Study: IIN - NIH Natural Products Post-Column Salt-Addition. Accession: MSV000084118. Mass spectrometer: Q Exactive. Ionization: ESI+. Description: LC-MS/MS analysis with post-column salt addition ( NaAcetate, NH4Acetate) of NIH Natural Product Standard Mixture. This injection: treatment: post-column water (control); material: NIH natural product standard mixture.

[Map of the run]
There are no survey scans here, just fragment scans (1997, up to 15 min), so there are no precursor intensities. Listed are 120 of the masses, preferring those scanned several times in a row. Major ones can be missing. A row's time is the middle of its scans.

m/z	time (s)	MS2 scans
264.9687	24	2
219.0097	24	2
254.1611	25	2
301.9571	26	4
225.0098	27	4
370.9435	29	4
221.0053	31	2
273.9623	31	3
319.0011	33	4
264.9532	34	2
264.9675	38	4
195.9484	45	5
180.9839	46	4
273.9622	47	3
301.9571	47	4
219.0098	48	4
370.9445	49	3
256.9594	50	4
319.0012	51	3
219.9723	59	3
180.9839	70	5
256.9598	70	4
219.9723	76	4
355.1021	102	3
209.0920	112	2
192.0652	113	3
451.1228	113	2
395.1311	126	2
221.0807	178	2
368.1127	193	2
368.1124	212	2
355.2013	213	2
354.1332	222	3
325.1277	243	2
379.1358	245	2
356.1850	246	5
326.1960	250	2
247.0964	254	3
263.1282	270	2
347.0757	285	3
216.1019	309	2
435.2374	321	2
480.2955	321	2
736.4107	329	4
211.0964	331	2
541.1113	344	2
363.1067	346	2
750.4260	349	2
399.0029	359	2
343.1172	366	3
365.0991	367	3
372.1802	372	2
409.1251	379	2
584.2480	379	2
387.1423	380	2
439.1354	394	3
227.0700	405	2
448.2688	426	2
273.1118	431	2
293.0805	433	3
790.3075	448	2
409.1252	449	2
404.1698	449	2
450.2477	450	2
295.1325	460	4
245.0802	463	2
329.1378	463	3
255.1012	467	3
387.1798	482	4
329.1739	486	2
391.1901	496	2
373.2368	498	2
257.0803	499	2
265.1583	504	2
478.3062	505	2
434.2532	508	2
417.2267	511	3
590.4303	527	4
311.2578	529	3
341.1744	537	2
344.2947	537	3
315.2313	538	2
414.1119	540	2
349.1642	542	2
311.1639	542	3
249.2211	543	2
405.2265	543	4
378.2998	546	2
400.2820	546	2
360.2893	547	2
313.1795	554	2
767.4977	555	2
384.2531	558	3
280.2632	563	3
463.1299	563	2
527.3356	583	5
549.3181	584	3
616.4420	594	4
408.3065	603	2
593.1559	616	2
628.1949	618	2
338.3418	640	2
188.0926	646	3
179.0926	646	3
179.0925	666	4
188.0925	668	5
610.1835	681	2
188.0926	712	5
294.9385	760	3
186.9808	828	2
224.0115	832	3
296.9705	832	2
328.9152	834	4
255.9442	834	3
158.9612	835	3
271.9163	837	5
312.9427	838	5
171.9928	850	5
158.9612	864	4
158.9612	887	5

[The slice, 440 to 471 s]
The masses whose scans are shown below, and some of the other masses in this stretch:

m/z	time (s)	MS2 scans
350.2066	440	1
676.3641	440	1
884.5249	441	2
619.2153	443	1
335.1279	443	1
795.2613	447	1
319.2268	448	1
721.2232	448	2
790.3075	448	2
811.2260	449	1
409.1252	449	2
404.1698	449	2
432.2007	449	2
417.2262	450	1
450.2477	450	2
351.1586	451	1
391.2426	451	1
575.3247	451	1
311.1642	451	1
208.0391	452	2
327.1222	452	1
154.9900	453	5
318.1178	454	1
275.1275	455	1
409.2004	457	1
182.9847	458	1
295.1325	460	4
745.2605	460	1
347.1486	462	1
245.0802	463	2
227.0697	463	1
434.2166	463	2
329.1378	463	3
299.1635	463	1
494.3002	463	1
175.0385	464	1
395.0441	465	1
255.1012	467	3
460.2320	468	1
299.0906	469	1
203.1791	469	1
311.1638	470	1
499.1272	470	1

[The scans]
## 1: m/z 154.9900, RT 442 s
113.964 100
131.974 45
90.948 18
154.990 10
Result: Likely inorganic or metal-containing ion. Estimated probability 0.80.

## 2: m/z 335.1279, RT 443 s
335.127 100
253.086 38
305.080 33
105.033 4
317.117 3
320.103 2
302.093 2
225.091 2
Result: [M+H]+ of C21H18O4; a weak lead is Isopongaflavone, COc1cc2c(c3oc(-c4ccccc4)cc(=O)c13)C=CC(C)(C)O2 or something close to it. Estimated probability 0.57.
Fragment ions:
  105.033 C7H5O+
  225.091 C15H13O2+ loss of C6H6O2
  253.086 C16H13O3+ loss of C5H6O
  305.080 C19H13O4+ loss of C2H6
  317.117 C21H17O3+ loss of H2O
  335.127 C21H19O4+ precursor
Chance of each structure for C21H18O4 [M+H]+:
  Isopongaflavone, COc1cc2c(c3oc(-c4ccccc4)cc(=O)c13)C=CC(C)(C)O2: 0.10
  pongaflavone, COc1c(-c2ccccc2)oc2c3c(ccc2c1=O)OC(C)(C)C=C3: 0.04
  none of these: 0.86

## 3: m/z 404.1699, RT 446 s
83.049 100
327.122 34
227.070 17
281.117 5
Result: C21H26NO7+; most likely C21H22O7 as [M+NH4]+. No structure assigned. Estimated probability 0.99. Likely class: Coumarins and derivatives.
Fragment ions:
  83.049 C5H7O+
  227.070 C14H11O3+ loss of C7H15NO4
  281.117 C18H17O3+ loss of C3H9NO4
  327.122 C19H19O5+ loss of C2H7NO2

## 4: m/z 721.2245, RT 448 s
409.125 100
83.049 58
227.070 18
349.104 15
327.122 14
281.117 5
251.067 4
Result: Formula candidates: C39H38NaO12+, score 0.55; C34H42O15P+, score 0.42. If right, neutral C39H38O12, [M+Na]+. If C39H38NaO12+: assigned ions: 409.125 C21H22NaO7+, 349.104 C19H18NaO5+, 327.122 C19H19O5+, 281.117 C18H17O3+, 251.067 C14H12NaO3+, 227.070 C14H11O3+, 83.049 C5H7O+.

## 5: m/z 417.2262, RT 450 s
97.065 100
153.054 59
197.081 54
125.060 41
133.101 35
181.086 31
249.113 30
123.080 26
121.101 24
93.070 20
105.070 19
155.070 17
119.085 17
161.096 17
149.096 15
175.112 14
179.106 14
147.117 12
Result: C24H33O6+; most likely C24H32O6 as [M+H]+. No structure assigned. Estimated probability 0.76.
Fragment ions:
  93.070 C7H9+
  97.065 C6H9O+
  105.070 C8H9+
  119.085 C9H11+
  121.101 C9H13+
  123.080 C8H11O+
  125.060 C7H9O2+
  133.101 C10H13+
  147.117 C11H15+
  149.096 C10H13O+
  153.054 C8H9O3+
  155.070 C8H11O3+
  161.096 C11H13O+
  175.112 C12H15O+
  179.106 C11H15O2+
  181.086 C10H13O3+
  197.081 C10H13O4+
  249.113 C14H17O4+ loss of C10H16O2
Chance of each structure:
  Verrucosidin, COc1c(C)c(C2(C)OC2C(C)=CC(C)=CC2(C)OC(C)C3(C)OC23)oc(=O)c1C as [M+H]+: 0.15
  Penicyrone B, COc1c(C)c(C(C)(O)C=C(C)C(O)C(C)=CC2(C)OC(C)C3(C)OC23)oc(=O)c1C as [M+H-H2O]+: 0.12
  COc1c(C)c(C(C)=CC2(C)OC2C(C)=CC2(C)OC(C)C3(C)OC23)oc(=O)c1C as [M+H]+ (in silico): 0.04
  Verrucosidinol, COc1c(C)c(C(C)(O)C(O)C(C)=CC(C)=CC2(C)OC(C)C3(C)OC23)oc(=O)c1C as [M+H-H2O]+: 0.03
  none of these: 0.66

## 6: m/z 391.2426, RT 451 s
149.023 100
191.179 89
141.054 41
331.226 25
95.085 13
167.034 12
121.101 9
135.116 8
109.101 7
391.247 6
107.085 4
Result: Small ions: 141.054 C7H9O3+, 135.116 C10H15+, 121.101 C9H13+, 109.101 C8H13+, 95.085 C7H11+.

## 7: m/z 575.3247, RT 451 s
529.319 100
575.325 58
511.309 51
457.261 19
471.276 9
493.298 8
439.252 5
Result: Precursor loses CH2O2 to 529.319, CH2O2 + H2O to 511.309.

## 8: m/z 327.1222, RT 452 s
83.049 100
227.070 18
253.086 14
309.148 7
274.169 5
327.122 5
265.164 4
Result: The ion is C19H19O5+. Estimated probability 1.00. Likely class: Coumarins and derivatives.
Fragment ions:
  83.049 C5H7O+
  227.070 C14H11O3+ loss of C5H8O2
  253.086 C16H13O3+ loss of C3H6O2
  327.122 C19H19O5+ precursor

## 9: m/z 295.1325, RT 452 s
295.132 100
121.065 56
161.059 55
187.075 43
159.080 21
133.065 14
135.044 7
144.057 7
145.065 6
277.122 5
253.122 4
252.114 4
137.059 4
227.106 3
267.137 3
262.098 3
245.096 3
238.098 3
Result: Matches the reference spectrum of 1,5-bis(4-methoxyphenyl)penta-1,4-dien-3-one. Formula C19H18O3, ion [M+H]+, structure COc1ccc(C=CC(=O)C=Cc2ccc(OC)cc2)cc1.
Fragment ions:
  121.065 C8H9O+ loss of C11H10O2
  133.065 C9H9O+ loss of C10H10O2
  135.044 C8H7O2+ loss of C11H12O
  137.059 C8H9O2+ loss of C11H10O
  144.057 C10H8O+•
  145.065 C10H9O+ loss of C9H10O2
  159.080 C11H11O+ loss of C8H8O2
  161.059 C10H9O2+ loss of C9H10O
  187.075 C12H11O2+ loss of C7H8O
  227.106 C15H15O2+ loss of C4H4O
  245.096 C18H13O+
  253.122 C17H17O2+ loss of C2H2O
  267.137 C18H19O2+ loss of CO
  277.122 C19H17O2+ loss of H2O
  295.132 C19H19O3+ precursor

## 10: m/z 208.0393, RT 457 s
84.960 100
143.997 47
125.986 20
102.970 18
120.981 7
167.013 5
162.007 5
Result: Likely calcium adduct ion: CaC7H10N3O2+. Estimated probability 0.80.

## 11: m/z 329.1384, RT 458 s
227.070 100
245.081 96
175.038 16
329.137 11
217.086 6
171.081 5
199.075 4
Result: The ion is C19H21O5+. Estimated probability 1.00. Likely class: Coumarins and derivatives.
Fragment ions:
  171.081 C12H11O+ loss of C7H10O4
  175.038 C10H7O3+ loss of C9H14O2
  199.075 C13H11O2+ loss of C6H10O3
  217.086 C13H13O3+ loss of C6H8O2
  227.070 C14H11O3+ loss of C5H10O2
  245.081 C14H13O4+ loss of C5H8O
  329.137 C19H21O5+ precursor

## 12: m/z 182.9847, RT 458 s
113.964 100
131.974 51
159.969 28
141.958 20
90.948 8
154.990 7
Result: Likely inorganic or metal-containing ion. Estimated probability 0.80.

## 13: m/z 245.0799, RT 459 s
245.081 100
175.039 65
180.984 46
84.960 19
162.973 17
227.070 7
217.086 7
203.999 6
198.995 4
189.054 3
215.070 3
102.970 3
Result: The ion is C14H13O4+.

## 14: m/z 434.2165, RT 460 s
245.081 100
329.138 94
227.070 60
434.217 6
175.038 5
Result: The ion is C23H32NO7+. Estimated probability 1.00. Likely class: Coumarins and derivatives.
Fragment ions:
  175.038 C10H7O3+
  227.070 C14H11O3+
  245.081 C14H13O4+ loss of C9H19NO3
  329.138 C19H21O5+ loss of C4H11NO2
  434.217 C23H32NO7+ precursor

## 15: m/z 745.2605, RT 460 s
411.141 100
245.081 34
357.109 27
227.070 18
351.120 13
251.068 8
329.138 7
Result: Formula candidates: C37H46O14P+, score 0.27; C42H42NaO11+, score 0.19.

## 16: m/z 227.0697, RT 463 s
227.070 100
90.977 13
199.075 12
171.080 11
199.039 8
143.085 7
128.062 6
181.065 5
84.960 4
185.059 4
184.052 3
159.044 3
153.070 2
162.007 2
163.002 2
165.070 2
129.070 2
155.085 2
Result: The ion is C14H11O3+. Possibly formed in the source. Estimated probability 0.99.
Fragment ions:
  128.062 C10H8+•
  129.070 C10H9+ loss of C4H2O3
  143.085 C11H11+ loss of C3O3
  153.070 C12H9+ loss of C2H2O3
  155.085 C12H11+ loss of C2O3
  159.044 C10H7O2+ loss of C4H4O
  165.070 C13H9+ loss of CH2O3
  171.080 C12H11O+ loss of C2O2
  181.065 C13H9O+ loss of CH2O2
  184.052 C12H8O2+•
  185.059 C12H9O2+ loss of C2H2O
  199.039 C12H7O3+ loss of C2H4
  199.075 C13H11O2+ loss of CO
  227.070 C14H11O3+ precursor

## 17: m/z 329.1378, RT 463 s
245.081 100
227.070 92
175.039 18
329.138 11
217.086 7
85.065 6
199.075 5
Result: The ion is C19H21O5+. Estimated probability 1.00. Likely class: Coumarins and derivatives.
Fragment ions:
  85.065 C5H9O+
  175.039 C10H7O3+ loss of C9H14O2
  199.075 C13H11O2+ loss of C6H10O3
  217.086 C13H13O3+ loss of C6H8O2
  227.070 C14H11O3+ loss of C5H10O2
  245.081 C14H13O4+ loss of C5H8O
  329.138 C19H21O5+ precursor

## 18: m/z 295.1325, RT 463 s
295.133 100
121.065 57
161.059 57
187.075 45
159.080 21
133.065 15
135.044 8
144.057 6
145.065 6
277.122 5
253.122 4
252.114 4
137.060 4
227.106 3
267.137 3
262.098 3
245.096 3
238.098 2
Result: 1,5-bis(4-methoxyphenyl)penta-1,4-dien-3-one, C19H18O3, [M+H]+, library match (level 2). SMILES COc1ccc(C=CC(=O)C=Cc2ccc(OC)cc2)cc1.
Fragment ions:
  121.065 C8H9O+ loss of C11H10O2
  133.065 C9H9O+ loss of C10H10O2
  135.044 C8H7O2+ loss of C11H12O
  137.060 C8H9O2+ loss of C11H10O
  144.057 C10H8O+•
  145.065 C10H9O+ loss of C9H10O2
  159.080 C11H11O+ loss of C8H8O2
  161.059 C10H9O2+ loss of C9H10O
  187.075 C12H11O2+ loss of C7H8O
  227.106 C15H15O2+ loss of C4H4O
  245.096 C18H13O+
  253.122 C17H17O2+ loss of C2H2O
  267.137 C18H19O2+ loss of CO
  277.122 C19H17O2+ loss of H2O
  295.133 C19H19O3+ precursor

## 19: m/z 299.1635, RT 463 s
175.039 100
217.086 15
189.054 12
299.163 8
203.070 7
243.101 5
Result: C19H23O3+; most likely C19H22O3 as [M+H]+. No structure assigned. Estimated probability 0.92. Likely class: Prenol lipids.
Fragment ions:
  175.039 C10H7O3+ loss of C9H16
  189.054 C11H9O3+ loss of C8H14
  203.070 C12H11O3+ loss of C7H12
  217.086 C13H13O3+ loss of C6H10
  243.101 C15H15O3+ loss of C4H8
  299.163 C19H23O3+ precursor
Chance of each structure for C19H22O3 [M+H]+:
  ostruthin, CC(C)=CCCC(C)=CCc1cc2ccc(=O)oc2cc1O: 0.27
  8-geranylumbelliferone, CC(C)=CCCC(C)=CCc1c(O)ccc2ccc(=O)oc12: 0.20
  none of these: 0.53

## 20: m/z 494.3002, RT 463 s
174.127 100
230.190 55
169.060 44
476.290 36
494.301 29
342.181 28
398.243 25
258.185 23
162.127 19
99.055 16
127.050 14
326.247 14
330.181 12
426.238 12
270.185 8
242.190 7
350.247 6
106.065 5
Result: [M+H]+ of C29H39N3O4; a weak lead is C=CC(C)(C)C(=O)Nc1c(CC=C(C)C)cc(CC=C(C)C)cc1C(=O)CC1NC(=O)C(C)NC1=O or something close to it. Estimated probability 0.66.
Fragment ions:
  99.055 C4H7N2O+
  106.065 C7H8N+
  127.050 C5H7N2O2+
  162.127 C11H16N+
  169.060 C7H9N2O3+
  174.127 C12H16N+
  230.190 C16H24N+
  242.190 C17H24N+
  258.185 C17H24NO+
  270.185 C18H24NO+
  326.247 C22H32NO+ loss of C7H8N2O3
  330.181 C18H24N3O3+ loss of C11H16O
  342.181 C19H24N3O3+ loss of C10H16O
  350.247 C24H32NO+ loss of C5H8N2O3
  398.243 C23H32N3O3+ loss of C6H8O
  426.238 C24H32N3O4+ loss of C5H8
  476.290 C29H38N3O3+ loss of H2O
  494.301 C29H40N3O4+ precursor

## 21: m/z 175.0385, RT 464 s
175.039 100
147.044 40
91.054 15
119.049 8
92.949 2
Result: The ion is C10H7O3+. Estimated probability 1.00.
Fragment ions:
  91.054 C7H7+ loss of C3O3
  119.049 C8H7O+ loss of C2O2
  147.044 C9H7O2+ loss of CO
  175.039 C10H7O3+ precursor

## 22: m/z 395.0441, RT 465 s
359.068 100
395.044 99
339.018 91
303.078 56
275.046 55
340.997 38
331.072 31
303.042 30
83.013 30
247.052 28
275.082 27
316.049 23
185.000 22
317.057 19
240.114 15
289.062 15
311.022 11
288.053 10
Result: C19H16Cl2O5, [M+H]+: Ustin II or an isomer (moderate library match). CC=C(C)c1c(Cl)c(O)c(C)c2c1Oc1cc(O)c(Cl)c(C)c1C(=O)O2.
Fragment ions:
  185.000 C8H6ClO3+
  240.114 C16H16O2+•
  247.052 C14H12ClO2+ loss of C5H5ClO3
  275.046 C15H12ClO3+ loss of C4H5ClO2
  275.082 C16H16ClO2+ loss of C3HClO3
  288.053 C16H13ClO3+•
  289.062 C16H14ClO3+ loss of C3H3ClO2
  303.042 C16H12ClO4+ loss of C3H5ClO
  303.078 C17H16ClO3+ loss of C2HClO2
  316.049 C17H13ClO4+•
  331.072 C18H16ClO4+ loss of CHClO
  339.018 C16H13Cl2O4+ loss of C3H4O
  340.997 C15H11Cl2O5+ loss of C4H6
  359.068 C19H16ClO5+ loss of HCl
  395.044 C19H17Cl2O5+ precursor

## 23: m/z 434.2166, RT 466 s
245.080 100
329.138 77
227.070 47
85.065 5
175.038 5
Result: The ion is C23H32NO7+. Estimated probability 1.00. Likely class: Coumarins and derivatives.
Fragment ions:
  85.065 C5H9O+
  175.038 C10H7O3+
  227.070 C14H11O3+
  245.080 C14H13O4+ loss of C9H19NO3
  329.138 C19H21O5+ loss of C4H11NO2

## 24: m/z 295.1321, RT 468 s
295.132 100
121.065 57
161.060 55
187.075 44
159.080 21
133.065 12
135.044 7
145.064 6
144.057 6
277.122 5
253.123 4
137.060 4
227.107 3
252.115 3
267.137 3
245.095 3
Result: 1,5-bis(4-methoxyphenyl)penta-1,4-dien-3-one, C19H18O3, [M+H]+, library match (level 2). SMILES COc1ccc(C=CC(=O)C=Cc2ccc(OC)cc2)cc1.
Fragment ions:
  121.065 C8H9O+ loss of C11H10O2
  133.065 C9H9O+ loss of C10H10O2
  135.044 C8H7O2+ loss of C11H12O
  137.060 C8H9O2+ loss of C11H10O
  144.057 C10H8O+•
  145.064 C10H9O+ loss of C9H10O2
  159.080 C11H11O+ loss of C8H8O2
  161.060 C10H9O2+ loss of C9H10O
  187.075 C12H11O2+ loss of C7H8O
  227.107 C15H15O2+ loss of C4H4O
  245.095 C18H13O+
  253.123 C17H17O2+ loss of C2H2O
  267.137 C18H19O2+ loss of CO
  277.122 C19H17O2+ loss of H2O
  295.132 C19H19O3+ precursor

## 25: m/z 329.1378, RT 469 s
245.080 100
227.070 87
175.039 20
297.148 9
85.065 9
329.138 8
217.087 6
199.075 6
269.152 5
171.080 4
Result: The ion is C19H21O5+. Estimated probability 1.00. Likely class: Coumarins and derivatives.
Fragment ions:
  85.065 C5H9O+
  171.080 C12H11O+ loss of C7H10O4
  175.039 C10H7O3+ loss of C9H14O2
  199.075 C13H11O2+ loss of C6H10O3
  217.087 C13H13O3+ loss of C6H8O2
  227.070 C14H11O3+ loss of C5H10O2
  245.080 C14H13O4+ loss of C5H8O
  329.138 C19H21O5+ precursor

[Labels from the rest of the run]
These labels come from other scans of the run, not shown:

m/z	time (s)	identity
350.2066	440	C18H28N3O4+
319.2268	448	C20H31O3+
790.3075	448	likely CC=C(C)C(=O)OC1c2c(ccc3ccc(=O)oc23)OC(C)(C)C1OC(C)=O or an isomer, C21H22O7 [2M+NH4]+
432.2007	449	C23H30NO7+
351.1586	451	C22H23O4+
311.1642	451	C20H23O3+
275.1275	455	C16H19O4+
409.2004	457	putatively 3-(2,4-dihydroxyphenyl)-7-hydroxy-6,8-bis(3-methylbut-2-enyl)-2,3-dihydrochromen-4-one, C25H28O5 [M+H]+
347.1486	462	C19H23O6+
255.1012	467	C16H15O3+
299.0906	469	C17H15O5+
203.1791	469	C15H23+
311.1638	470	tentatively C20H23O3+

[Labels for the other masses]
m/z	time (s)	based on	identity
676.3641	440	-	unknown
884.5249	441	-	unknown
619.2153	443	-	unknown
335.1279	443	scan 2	tentatively Isopongaflavone or an isomer, C21H18O4 [M+H]+
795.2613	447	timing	probably [2M+Na]+ of the molecule that gives 790.3075 (C21H22O7)
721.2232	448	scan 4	unknown
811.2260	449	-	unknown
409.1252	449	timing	probably [M+Na]+ of the molecule that gives 790.3075 (C21H22O7)
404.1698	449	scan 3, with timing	probably [M+NH4]+ of the molecule that gives 790.3075 (C21H22O7)
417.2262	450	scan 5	probably C24H32O6 [M+H]+
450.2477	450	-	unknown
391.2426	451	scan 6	unknown
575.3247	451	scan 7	unknown
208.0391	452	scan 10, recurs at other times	probably a calcium adduct ion (perhaps background, or a peak's tail)
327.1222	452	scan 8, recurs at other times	C19H19O5+ (perhaps background, or a peak's tail)
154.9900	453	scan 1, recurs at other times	probably an inorganic or metal-containing ion (perhaps background, or a peak's tail)
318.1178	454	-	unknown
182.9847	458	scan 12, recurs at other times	probably an inorganic or metal-containing ion (perhaps background, or a peak's tail)
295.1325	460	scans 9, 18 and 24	putatively 1,5-bis(4-methoxyphenyl)penta-1,4-dien-3-one, C19H18O3 [M+H]+
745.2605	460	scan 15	unknown
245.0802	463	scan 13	probably C14H13O4+
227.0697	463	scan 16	C14H11O3+
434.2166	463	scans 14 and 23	C23H32NO7+
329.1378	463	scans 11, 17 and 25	C19H21O5+
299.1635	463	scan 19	probably C19H22O3 [M+H]+
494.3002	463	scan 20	tentatively C=CC(C)(C)C(=O)Nc1c(CC=C(C)C)cc(CC=C(C)C)cc1C(=O)CC1NC(=O)C(C)NC1=O or an isomer, C29H39N3O4 [M+H]+
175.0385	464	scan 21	C10H7O3+
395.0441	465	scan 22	tentatively Ustin II or an isomer, C19H16Cl2O5 [M+H]+
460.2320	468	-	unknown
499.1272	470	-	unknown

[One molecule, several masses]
- At 448 s, 4 masses probably come from one molecule, likely CC=C(C)C(=O)OC1c2c(ccc3ccc(=O)oc23)OC(C)(C)C1OC(C)=O or an isomer (C21H22O7): 790.3075 [2M+NH4]+, 409.1252 [M+Na]+, 404.1698 [M+NH4]+ and 795.2613 [2M+Na]+.